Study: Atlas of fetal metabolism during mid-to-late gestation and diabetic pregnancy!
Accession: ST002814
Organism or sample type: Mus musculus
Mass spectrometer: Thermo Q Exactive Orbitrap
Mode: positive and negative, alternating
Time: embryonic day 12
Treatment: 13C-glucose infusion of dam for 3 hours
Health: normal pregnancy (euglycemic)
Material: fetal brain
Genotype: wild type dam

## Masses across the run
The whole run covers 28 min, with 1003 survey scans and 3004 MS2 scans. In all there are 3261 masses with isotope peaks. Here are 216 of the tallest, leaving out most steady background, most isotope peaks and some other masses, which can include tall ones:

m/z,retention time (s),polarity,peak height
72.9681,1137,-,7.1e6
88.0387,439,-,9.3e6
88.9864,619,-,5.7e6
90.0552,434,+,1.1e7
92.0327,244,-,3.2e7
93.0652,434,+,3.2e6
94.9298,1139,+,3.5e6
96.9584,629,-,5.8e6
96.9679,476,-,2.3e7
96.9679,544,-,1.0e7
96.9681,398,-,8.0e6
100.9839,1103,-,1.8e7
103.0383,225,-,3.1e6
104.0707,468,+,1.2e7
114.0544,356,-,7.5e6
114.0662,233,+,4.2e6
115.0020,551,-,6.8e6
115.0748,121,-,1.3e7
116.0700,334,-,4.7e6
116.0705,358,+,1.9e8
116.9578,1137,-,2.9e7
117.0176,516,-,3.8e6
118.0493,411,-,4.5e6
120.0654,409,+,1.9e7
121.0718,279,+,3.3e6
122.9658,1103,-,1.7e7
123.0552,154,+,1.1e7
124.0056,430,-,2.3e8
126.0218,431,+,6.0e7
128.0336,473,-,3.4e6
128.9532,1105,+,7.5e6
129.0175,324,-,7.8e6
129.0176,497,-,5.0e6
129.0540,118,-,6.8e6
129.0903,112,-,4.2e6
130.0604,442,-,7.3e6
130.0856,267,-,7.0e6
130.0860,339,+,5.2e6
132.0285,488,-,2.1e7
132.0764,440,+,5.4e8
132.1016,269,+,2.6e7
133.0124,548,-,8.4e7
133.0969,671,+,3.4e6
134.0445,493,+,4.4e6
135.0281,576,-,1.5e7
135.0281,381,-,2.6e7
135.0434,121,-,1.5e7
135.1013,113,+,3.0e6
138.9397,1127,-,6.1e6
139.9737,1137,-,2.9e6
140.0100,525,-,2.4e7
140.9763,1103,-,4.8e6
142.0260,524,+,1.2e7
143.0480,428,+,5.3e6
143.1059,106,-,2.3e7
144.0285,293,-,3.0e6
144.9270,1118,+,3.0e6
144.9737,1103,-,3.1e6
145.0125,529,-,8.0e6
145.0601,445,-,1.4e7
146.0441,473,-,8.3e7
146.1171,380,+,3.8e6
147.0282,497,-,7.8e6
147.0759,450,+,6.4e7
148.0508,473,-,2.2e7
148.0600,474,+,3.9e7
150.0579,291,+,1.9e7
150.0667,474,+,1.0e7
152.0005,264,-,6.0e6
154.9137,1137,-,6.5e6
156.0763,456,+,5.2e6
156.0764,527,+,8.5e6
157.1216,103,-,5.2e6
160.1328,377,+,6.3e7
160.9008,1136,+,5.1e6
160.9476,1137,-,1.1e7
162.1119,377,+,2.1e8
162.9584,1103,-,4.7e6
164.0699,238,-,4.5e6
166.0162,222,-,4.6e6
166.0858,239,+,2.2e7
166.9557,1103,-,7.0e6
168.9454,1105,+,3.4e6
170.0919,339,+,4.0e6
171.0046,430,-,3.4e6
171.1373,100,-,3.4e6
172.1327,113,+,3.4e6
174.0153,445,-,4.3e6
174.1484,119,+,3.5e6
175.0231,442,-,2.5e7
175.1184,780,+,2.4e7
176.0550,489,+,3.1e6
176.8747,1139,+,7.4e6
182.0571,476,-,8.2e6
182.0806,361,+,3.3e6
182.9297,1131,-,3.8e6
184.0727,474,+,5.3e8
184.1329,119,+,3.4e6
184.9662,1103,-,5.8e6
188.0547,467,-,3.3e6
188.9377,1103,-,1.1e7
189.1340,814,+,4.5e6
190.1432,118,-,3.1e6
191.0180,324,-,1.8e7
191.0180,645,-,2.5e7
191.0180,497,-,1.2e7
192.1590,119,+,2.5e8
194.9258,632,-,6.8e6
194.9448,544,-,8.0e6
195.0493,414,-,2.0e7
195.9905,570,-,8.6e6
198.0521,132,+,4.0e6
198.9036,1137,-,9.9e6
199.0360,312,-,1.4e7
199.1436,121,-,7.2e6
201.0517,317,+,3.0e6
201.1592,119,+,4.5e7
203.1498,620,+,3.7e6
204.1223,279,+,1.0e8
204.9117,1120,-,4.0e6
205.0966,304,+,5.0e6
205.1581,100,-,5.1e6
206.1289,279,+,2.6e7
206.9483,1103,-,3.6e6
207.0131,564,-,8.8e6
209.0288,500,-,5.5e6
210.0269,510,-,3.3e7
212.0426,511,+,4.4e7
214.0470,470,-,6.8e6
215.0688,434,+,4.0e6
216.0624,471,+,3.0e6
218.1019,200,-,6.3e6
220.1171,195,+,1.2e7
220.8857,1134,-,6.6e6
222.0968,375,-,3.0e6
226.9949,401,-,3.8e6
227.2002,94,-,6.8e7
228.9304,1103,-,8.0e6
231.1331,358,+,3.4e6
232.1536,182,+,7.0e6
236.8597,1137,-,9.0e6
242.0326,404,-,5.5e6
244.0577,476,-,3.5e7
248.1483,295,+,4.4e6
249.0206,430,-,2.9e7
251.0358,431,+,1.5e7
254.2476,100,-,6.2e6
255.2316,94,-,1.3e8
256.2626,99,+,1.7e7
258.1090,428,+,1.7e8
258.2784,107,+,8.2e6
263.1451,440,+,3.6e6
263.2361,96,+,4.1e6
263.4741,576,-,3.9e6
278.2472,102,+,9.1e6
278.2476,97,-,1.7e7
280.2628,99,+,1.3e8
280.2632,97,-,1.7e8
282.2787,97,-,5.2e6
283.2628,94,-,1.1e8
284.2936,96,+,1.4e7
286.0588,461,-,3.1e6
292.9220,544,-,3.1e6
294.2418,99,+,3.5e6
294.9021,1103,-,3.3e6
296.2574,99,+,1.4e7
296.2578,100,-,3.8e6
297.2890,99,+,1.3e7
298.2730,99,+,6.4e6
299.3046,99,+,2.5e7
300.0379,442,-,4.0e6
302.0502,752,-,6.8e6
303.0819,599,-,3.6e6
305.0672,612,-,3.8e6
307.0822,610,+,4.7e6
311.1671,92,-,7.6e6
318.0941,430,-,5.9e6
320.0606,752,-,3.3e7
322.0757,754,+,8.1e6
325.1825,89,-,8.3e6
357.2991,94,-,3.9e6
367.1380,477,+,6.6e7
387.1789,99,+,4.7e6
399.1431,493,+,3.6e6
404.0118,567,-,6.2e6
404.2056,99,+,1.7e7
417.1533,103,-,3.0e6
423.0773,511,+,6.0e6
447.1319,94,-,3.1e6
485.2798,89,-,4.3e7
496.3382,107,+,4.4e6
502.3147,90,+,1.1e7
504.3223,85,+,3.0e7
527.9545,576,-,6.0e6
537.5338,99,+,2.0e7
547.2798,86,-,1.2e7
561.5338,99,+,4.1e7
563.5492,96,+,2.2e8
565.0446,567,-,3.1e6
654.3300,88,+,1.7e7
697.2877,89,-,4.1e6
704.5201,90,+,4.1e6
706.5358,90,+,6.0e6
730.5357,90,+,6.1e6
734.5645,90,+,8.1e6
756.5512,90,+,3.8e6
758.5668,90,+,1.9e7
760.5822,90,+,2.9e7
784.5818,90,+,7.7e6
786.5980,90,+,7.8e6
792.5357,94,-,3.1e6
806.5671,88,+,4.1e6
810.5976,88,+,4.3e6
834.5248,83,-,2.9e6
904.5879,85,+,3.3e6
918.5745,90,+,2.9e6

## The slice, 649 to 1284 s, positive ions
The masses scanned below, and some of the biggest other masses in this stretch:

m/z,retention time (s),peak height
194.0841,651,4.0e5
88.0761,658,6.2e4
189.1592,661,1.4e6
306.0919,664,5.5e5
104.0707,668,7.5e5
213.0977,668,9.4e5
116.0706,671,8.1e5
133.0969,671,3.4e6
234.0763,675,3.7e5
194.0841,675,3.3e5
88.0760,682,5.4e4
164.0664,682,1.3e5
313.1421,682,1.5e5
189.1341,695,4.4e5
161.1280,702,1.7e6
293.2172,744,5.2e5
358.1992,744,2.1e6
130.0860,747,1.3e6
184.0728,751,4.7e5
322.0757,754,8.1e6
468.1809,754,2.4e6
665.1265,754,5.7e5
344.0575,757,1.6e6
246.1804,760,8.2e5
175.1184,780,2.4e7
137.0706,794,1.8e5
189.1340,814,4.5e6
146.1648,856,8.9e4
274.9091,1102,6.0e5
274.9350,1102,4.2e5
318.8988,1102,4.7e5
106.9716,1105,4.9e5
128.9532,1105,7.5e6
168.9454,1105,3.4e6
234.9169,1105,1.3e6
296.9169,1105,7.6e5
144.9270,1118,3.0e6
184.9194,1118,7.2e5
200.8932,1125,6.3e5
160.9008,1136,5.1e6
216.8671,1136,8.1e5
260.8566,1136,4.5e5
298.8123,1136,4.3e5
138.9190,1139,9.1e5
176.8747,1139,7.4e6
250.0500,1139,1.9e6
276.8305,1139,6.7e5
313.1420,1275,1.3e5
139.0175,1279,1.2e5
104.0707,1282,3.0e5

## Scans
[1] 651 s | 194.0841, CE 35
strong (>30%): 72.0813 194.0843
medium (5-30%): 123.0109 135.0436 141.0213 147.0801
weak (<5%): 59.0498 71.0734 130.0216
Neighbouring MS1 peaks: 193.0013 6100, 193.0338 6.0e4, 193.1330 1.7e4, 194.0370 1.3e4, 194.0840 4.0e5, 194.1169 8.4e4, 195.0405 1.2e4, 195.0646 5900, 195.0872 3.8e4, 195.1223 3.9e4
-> Ion formula probably C7H16NO3S+. Estimated probability 0.77.
Peaks: m/z 59.0498 C3H7O+; m/z 72.0813 C4H10N+; m/z 123.0109 C3H7O3S+ (loss of C4H9N); m/z 194.0843 C7H16NO3S+ (precursor)

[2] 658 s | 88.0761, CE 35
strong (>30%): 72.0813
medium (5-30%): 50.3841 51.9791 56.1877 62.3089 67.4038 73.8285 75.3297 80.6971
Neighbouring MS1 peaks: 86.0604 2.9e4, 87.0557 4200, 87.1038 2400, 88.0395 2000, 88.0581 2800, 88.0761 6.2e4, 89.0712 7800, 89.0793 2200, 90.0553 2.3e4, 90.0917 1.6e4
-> Composition C4H10NO+; not identified further. This scan alone may not settle the call.

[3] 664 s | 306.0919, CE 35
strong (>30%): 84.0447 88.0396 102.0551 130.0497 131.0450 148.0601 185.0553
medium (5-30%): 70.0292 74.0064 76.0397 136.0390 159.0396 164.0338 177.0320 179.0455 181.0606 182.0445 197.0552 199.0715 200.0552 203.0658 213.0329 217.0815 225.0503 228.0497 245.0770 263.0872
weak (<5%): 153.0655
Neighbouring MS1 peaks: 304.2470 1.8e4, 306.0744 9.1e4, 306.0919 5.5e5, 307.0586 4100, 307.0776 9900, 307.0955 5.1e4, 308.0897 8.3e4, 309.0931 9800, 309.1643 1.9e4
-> Ion C10H16N3O8+, likely [M+H]+ of C10H15N3O8; structure open. Estimated probability 1.00. Likely class: Carboxylic acids and derivatives.
Peaks: m/z 70.0292 C3H4NO+; m/z 76.0397 C2H6NO2+; m/z 84.0447 C4H6NO+; m/z 88.0396 C3H6NO2+; m/z 102.0551 C4H8NO2+; m/z 130.0497 C5H8NO3+; m/z 131.0450 C4H7N2O3+; m/z 136.0390 C7H6NO2+; m/z 148.0601 C5H10NO4+; m/z 153.0655 C7H9N2O2+; m/z 159.0396 C5H7N2O4+; m/z 164.0338 C8H6NO3+; m/z 179.0455 C8H7N2O3+; m/z 181.0606 C8H9N2O3+; m/z 182.0445 C8H8NO4+; m/z 185.0553 C7H9N2O4+; m/z 197.0552 C8H9N2O4+; m/z 199.0715 C8H11N2O4+; m/z 200.0552 C8H10NO5+; m/z 203.0658 C7H11N2O5+; m/z 217.0815 C8H13N2O5+ (loss of C2H3NO3); m/z 225.0503 C9H9N2O5+; m/z 228.0497 C9H10NO6+ (loss of CH6N2O2); m/z 245.0770 C9H13N2O6+ (loss of CH3NO2); m/z 263.0872 C9H15N2O7+ (loss of HNCO)
Ranked candidates for C10H15N3O8 [M+H]+: NC(=O)NC(CC(=O)O)C(=O)NC(CCC(=O)O)C(=O)O (in silico), p=0.23; not listed, p=0.77

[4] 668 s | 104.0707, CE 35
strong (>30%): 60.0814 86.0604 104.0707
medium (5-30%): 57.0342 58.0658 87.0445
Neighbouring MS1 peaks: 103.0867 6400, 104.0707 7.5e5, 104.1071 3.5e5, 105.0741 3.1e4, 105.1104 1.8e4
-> Likely 3-aminoisobutanoic acid, CC(CN)C(=O)O (C4H9NO2, [M+H]+). Estimated probability 0.73. Likely class: Carboxylic acids and derivatives.
Peaks: m/z 57.0342 C3H5O+ (loss of CH5NO); m/z 58.0658 C3H8N+ (loss of CH2O2); m/z 60.0814 C3H10N+ (loss of CO2); m/z 86.0604 C4H8NO+ (loss of H2O); m/z 87.0445 C4H7O2+ (loss of NH3); m/z 104.0707 C4H10NO2+ (precursor)
Ranked candidates for C4H9NO2 [M+H]+: 3-aminoisobutanoic acid, CC(CN)C(=O)O, p=0.73; not listed, p=0.27

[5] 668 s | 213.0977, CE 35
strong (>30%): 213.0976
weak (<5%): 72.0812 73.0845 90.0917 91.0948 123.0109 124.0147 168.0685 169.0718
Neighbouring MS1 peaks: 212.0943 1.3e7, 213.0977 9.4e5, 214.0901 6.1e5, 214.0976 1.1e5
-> Composition C7H18NO4S+; not identified further. Estimated probability 0.98. Likely class: Organic sulfonic acids and derivatives. What was isolated is the M+1 isotope of that ion.

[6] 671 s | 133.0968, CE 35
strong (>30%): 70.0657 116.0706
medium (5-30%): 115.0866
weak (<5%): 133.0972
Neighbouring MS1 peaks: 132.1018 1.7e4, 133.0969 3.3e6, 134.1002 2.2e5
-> Likely Ornithine, NCCCC(N)C(=O)O (C5H12N2O2, [M+H]+). Estimated probability 0.83. Likely class: Carboxylic acids and derivatives.
Peaks: m/z 70.0657 C4H8N+ (loss of CH5NO2); m/z 115.0866 C5H11N2O+ (loss of H2O); m/z 116.0706 C5H10NO2+ (loss of NH3); m/z 133.0972 C5H13N2O2+ (precursor)
Ranked candidates for C5H12N2O2 [M+H]+: Ornithine, NCCCC(N)C(=O)O, p=0.83; not listed, p=0.17

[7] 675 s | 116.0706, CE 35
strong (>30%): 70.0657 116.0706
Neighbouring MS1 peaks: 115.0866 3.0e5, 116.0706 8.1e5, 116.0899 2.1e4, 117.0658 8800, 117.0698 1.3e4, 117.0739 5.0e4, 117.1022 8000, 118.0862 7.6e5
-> Elutes with scan 6, and the two masses fit one molecule, C5H12N2O2, as [M+H]+ there and [M+H-NH3]+ here. From this scan alone: Tentatively Proline, O=C(O)C1CCCN1 (C5H9NO2, [M+H]+). Estimated probability 0.55. Likely class: Carboxylic acids and derivatives.
Peaks: m/z 70.0657 C4H8N+ (loss of CH2O2); m/z 116.0706 C5H10NO2+ (precursor)
Ranked candidates for C5H9NO2 [M+H]+: Proline, O=C(O)C1CCCN1, p=0.55; not listed, p=0.45

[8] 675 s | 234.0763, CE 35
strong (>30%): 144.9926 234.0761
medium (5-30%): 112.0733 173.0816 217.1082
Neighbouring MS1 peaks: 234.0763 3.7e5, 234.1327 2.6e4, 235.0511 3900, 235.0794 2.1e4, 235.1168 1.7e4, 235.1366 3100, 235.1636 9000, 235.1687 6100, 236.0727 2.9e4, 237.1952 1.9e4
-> Tentatively C[N+](C)(CCO)CCCS(=O)(=O)[O-] (C7H17NO4S, [M+Na]+). Estimated probability 0.59. Likely class: Organic sulfonic acids and derivatives.
Peaks: m/z 112.0733 C4H11NNaO+; m/z 144.9926 C3H6NaO3S+ (loss of C4H11NO); m/z 234.0761 C7H17NNaO4S+ (precursor)
Ranked candidates for C7H17NO4S [M+Na]+: C[N+](C)(CCO)CCCS(=O)(=O)[O-], p=0.59; not listed, p=0.41

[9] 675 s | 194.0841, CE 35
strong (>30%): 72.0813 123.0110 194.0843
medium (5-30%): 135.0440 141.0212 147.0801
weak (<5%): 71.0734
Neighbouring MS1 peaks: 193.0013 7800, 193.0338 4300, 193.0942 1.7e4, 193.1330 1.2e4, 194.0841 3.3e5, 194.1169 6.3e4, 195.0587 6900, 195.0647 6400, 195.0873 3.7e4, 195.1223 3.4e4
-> Ion formula probably C7H16NO3S+. Estimated probability 0.77.
Peaks: m/z 72.0813 C4H10N+; m/z 123.0110 C3H7O3S+ (loss of C4H9N); m/z 194.0843 C7H16NO3S+ (precursor)

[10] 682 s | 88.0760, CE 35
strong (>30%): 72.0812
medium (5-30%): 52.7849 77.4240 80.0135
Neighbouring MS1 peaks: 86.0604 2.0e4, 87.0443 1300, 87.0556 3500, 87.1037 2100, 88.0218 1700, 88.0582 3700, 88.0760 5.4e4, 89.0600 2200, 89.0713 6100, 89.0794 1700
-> Composition C4H10NO+; not identified further. This scan alone may not settle the call.

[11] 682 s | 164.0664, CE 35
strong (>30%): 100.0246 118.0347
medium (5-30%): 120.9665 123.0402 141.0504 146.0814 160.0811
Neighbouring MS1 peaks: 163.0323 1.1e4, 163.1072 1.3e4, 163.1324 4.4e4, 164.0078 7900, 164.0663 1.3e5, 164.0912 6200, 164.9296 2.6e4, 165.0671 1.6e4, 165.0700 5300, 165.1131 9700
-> Probably not a sample metabolite as such: magnesium adduct ion, MgC6H10N3O+. Estimated probability 0.65.

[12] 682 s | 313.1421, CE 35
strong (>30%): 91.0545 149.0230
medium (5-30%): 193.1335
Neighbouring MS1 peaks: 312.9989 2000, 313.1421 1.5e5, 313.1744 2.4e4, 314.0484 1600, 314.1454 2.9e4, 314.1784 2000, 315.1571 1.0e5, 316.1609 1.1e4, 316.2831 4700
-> Likely Benzyl butyl phthalate, CCCCOC(=O)c1ccccc1C(=O)OCc1ccccc1 or a close isomer (C19H20O4, [M+H]+). Estimated probability 0.86. Likely class: Benzene and substituted derivatives.
Peaks: m/z 91.0545 C7H7+; m/z 149.0230 C8H5O3+

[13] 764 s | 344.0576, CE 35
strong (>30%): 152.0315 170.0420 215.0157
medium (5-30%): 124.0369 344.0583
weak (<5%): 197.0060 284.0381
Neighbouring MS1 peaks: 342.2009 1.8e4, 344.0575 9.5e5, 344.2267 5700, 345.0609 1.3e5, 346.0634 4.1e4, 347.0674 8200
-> Ion C11H15NNaO10+, likely [M+Na]+ of C11H15NO10; structure open. Estimated probability 0.97. Likely class: Carboxylic acids and derivatives.
Peaks: m/z 124.0369 C4H7NNaO2+; m/z 152.0315 C5H7NNaO3+; m/z 170.0420 C5H9NNaO4+; m/z 197.0060 C6H6NaO6+; m/z 215.0157 C6H8NaO7+; m/z 284.0381 C9H11NNaO8+ (loss of C2H4O2); m/z 344.0583 C11H15NNaO10+ (precursor)
Ranked candidates for C11H15NO10 [M+Na]+: O=C(O)CCC(NC(=O)CC(O)(CC(=O)O)C(=O)O)C(=O)O, p=0.16; O=C(O)CCC(NC(=O)C(O)(CC(=O)O)CC(=O)O)C(=O)O, p=0.05; NC(CCC(=O)OC(CC(=O)O)(CC(=O)O)C(=O)O)C(=O)O, p=0.05; NC(CCC(=O)O)C(=O)OC(CC(=O)O)(CC(=O)O)C(=O)O, p=0.04; not listed, p=0.70

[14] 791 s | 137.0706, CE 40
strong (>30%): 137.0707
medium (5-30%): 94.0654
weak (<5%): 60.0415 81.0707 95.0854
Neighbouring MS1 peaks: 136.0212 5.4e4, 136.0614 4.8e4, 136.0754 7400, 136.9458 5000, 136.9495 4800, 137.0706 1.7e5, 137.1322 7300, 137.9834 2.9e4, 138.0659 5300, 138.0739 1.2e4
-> Composition C7H9N2O+; not identified further. Estimated probability 0.98.
Peaks: m/z 81.0707 C6H9+ (loss of CN2O); m/z 94.0654 C6H8N+ (loss of HNCO); m/z 137.0707 C7H9N2O+ (precursor)

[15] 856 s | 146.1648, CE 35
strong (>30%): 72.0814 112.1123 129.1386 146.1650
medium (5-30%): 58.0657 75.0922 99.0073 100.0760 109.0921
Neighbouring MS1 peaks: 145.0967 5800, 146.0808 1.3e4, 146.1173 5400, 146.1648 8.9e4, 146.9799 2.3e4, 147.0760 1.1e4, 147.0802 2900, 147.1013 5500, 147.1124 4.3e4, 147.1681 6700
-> C7H19N3, seen as [M+H]+. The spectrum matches spermidine, NCCCCNCCCN (MSI level 2). Belongs to Organic nitrogen compounds / Organonitrogen compounds.
Peaks: m/z 58.0657 C3H8N+ (loss of C4H12N2); m/z 72.0814 C4H10N+ (piece *CCCCN); m/z 75.0922 C3H11N2+ (loss of C4H9N); m/z 129.1386 C7H17N2+ (loss of NH3); m/z 146.1650 C7H20N3+ (precursor)

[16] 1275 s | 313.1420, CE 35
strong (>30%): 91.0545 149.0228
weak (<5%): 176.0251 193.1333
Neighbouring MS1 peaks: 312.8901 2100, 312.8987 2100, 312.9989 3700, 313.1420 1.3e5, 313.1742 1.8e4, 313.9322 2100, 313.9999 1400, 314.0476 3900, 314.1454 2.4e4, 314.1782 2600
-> Likely Benzyl butyl phthalate, CCCCOC(=O)c1ccccc1C(=O)OCc1ccccc1 or a close isomer (C19H20O4, [M+H]+). Estimated probability 0.86. Likely class: Benzene and substituted derivatives.
Peaks: m/z 91.0545 C7H7+; m/z 149.0228 C8H5O3+

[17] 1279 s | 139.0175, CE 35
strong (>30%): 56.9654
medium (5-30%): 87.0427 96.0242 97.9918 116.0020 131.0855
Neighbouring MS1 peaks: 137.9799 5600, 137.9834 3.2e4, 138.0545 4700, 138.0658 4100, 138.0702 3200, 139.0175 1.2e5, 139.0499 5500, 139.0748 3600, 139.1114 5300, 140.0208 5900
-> Probably not a sample metabolite as such: calcium adduct ion, CaC4H7N2O+. This scan alone may not settle the call. Estimated probability 0.90.

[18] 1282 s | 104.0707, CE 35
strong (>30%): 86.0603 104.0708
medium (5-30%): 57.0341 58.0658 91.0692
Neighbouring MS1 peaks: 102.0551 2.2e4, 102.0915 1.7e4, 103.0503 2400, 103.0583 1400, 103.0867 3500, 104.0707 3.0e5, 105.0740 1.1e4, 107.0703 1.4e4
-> Tentatively 3-aminoisobutanoic acid, CC(CN)C(=O)O (C4H9NO2, [M+H]+). Estimated probability 0.62.
Peaks: m/z 57.0341 C3H5O+ (loss of CH5NO); m/z 58.0658 C3H8N+ (loss of CH2O2); m/z 86.0603 C4H8NO+ (loss of H2O); m/z 104.0708 C4H10NO2+ (precursor)
Ranked candidates for C4H9NO2 [M+H]+: 3-aminoisobutanoic acid, CC(CN)C(=O)O, p=0.62; not listed, p=0.38

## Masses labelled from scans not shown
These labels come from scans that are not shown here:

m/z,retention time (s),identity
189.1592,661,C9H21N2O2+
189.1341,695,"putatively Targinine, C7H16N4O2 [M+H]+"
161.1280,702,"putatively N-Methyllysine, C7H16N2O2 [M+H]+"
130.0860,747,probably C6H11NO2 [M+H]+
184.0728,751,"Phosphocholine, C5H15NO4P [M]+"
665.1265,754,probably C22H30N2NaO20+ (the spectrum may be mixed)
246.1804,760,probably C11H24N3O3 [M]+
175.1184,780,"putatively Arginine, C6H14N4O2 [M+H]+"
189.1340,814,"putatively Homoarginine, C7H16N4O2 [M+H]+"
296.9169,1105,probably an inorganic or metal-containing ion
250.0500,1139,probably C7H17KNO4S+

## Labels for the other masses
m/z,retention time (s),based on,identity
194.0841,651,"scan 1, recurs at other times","tentatively C7H16NO3S+ (perhaps background, or a peak's tail)"
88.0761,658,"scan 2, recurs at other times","probably C4H10NO+ (perhaps background, or a peak's tail)"
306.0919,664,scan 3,probably C10H15N3O8 [M+H]+
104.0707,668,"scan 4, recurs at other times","likely 3-aminoisobutanoic acid, C4H9NO2 [M+H]+ (perhaps background, or a peak's tail)"
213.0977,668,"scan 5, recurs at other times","perhaps an isotope peak of C7H18NO4S+ (perhaps background, or a peak's tail)"
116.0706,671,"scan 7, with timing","tentatively Proline, C5H9NO2 [M+H]+, though it may just be [M+H-NH3]+ of the molecule that gives 133.0969 (likely Ornithine)"
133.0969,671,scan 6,"likely Ornithine, C5H12N2O2 [M+H]+"
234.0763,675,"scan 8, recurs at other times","tentatively C[N+](C)(CCO)CCCS(=O)(=O)[O-], C7H17NO4S [M+Na]+, usually a lab contaminant (perhaps background, or a peak's tail)"
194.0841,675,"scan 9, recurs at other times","tentatively C7H16NO3S+ (perhaps background, or a peak's tail)"
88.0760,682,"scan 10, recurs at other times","probably C4H10NO+ (perhaps background, or a peak's tail)"
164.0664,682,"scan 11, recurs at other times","probably a magnesium adduct ion (perhaps background, or a peak's tail)"
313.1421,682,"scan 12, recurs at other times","likely Benzyl butyl phthalate or an isomer, C19H20O4 [M+H]+, usually a lab contaminant (perhaps background, or a peak's tail)"
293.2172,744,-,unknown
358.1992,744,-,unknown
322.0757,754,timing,probably [M+H]+ of the molecule that gives 344.0575 (C11H15NO10)
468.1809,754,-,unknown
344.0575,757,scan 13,probably C11H15NO10 [M+Na]+
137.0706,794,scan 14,C7H9N2O+
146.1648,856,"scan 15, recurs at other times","putatively spermidine, C7H19N3 [M+H]+ (perhaps background, or a peak's tail)"
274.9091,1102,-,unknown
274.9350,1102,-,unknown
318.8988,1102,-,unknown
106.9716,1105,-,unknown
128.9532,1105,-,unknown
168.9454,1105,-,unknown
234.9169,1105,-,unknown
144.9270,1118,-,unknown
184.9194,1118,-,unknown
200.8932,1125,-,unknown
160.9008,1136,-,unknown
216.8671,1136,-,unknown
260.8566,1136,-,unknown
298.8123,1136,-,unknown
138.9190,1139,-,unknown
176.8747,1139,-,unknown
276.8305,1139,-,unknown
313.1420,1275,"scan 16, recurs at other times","likely Benzyl butyl phthalate or an isomer, C19H20O4 [M+H]+, usually a lab contaminant (perhaps background, or a peak's tail)"
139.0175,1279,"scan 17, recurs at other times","probably a calcium adduct ion (perhaps background, or a peak's tail)"
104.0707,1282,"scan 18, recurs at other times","tentatively 3-aminoisobutanoic acid, C4H9NO2 [M+H]+ (perhaps background, or a peak's tail)"

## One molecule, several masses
- At 757 s, 2 masses probably come from one molecule, C11H15NO10: 344.0575 [M+Na]+ and 322.0757 [M+H]+.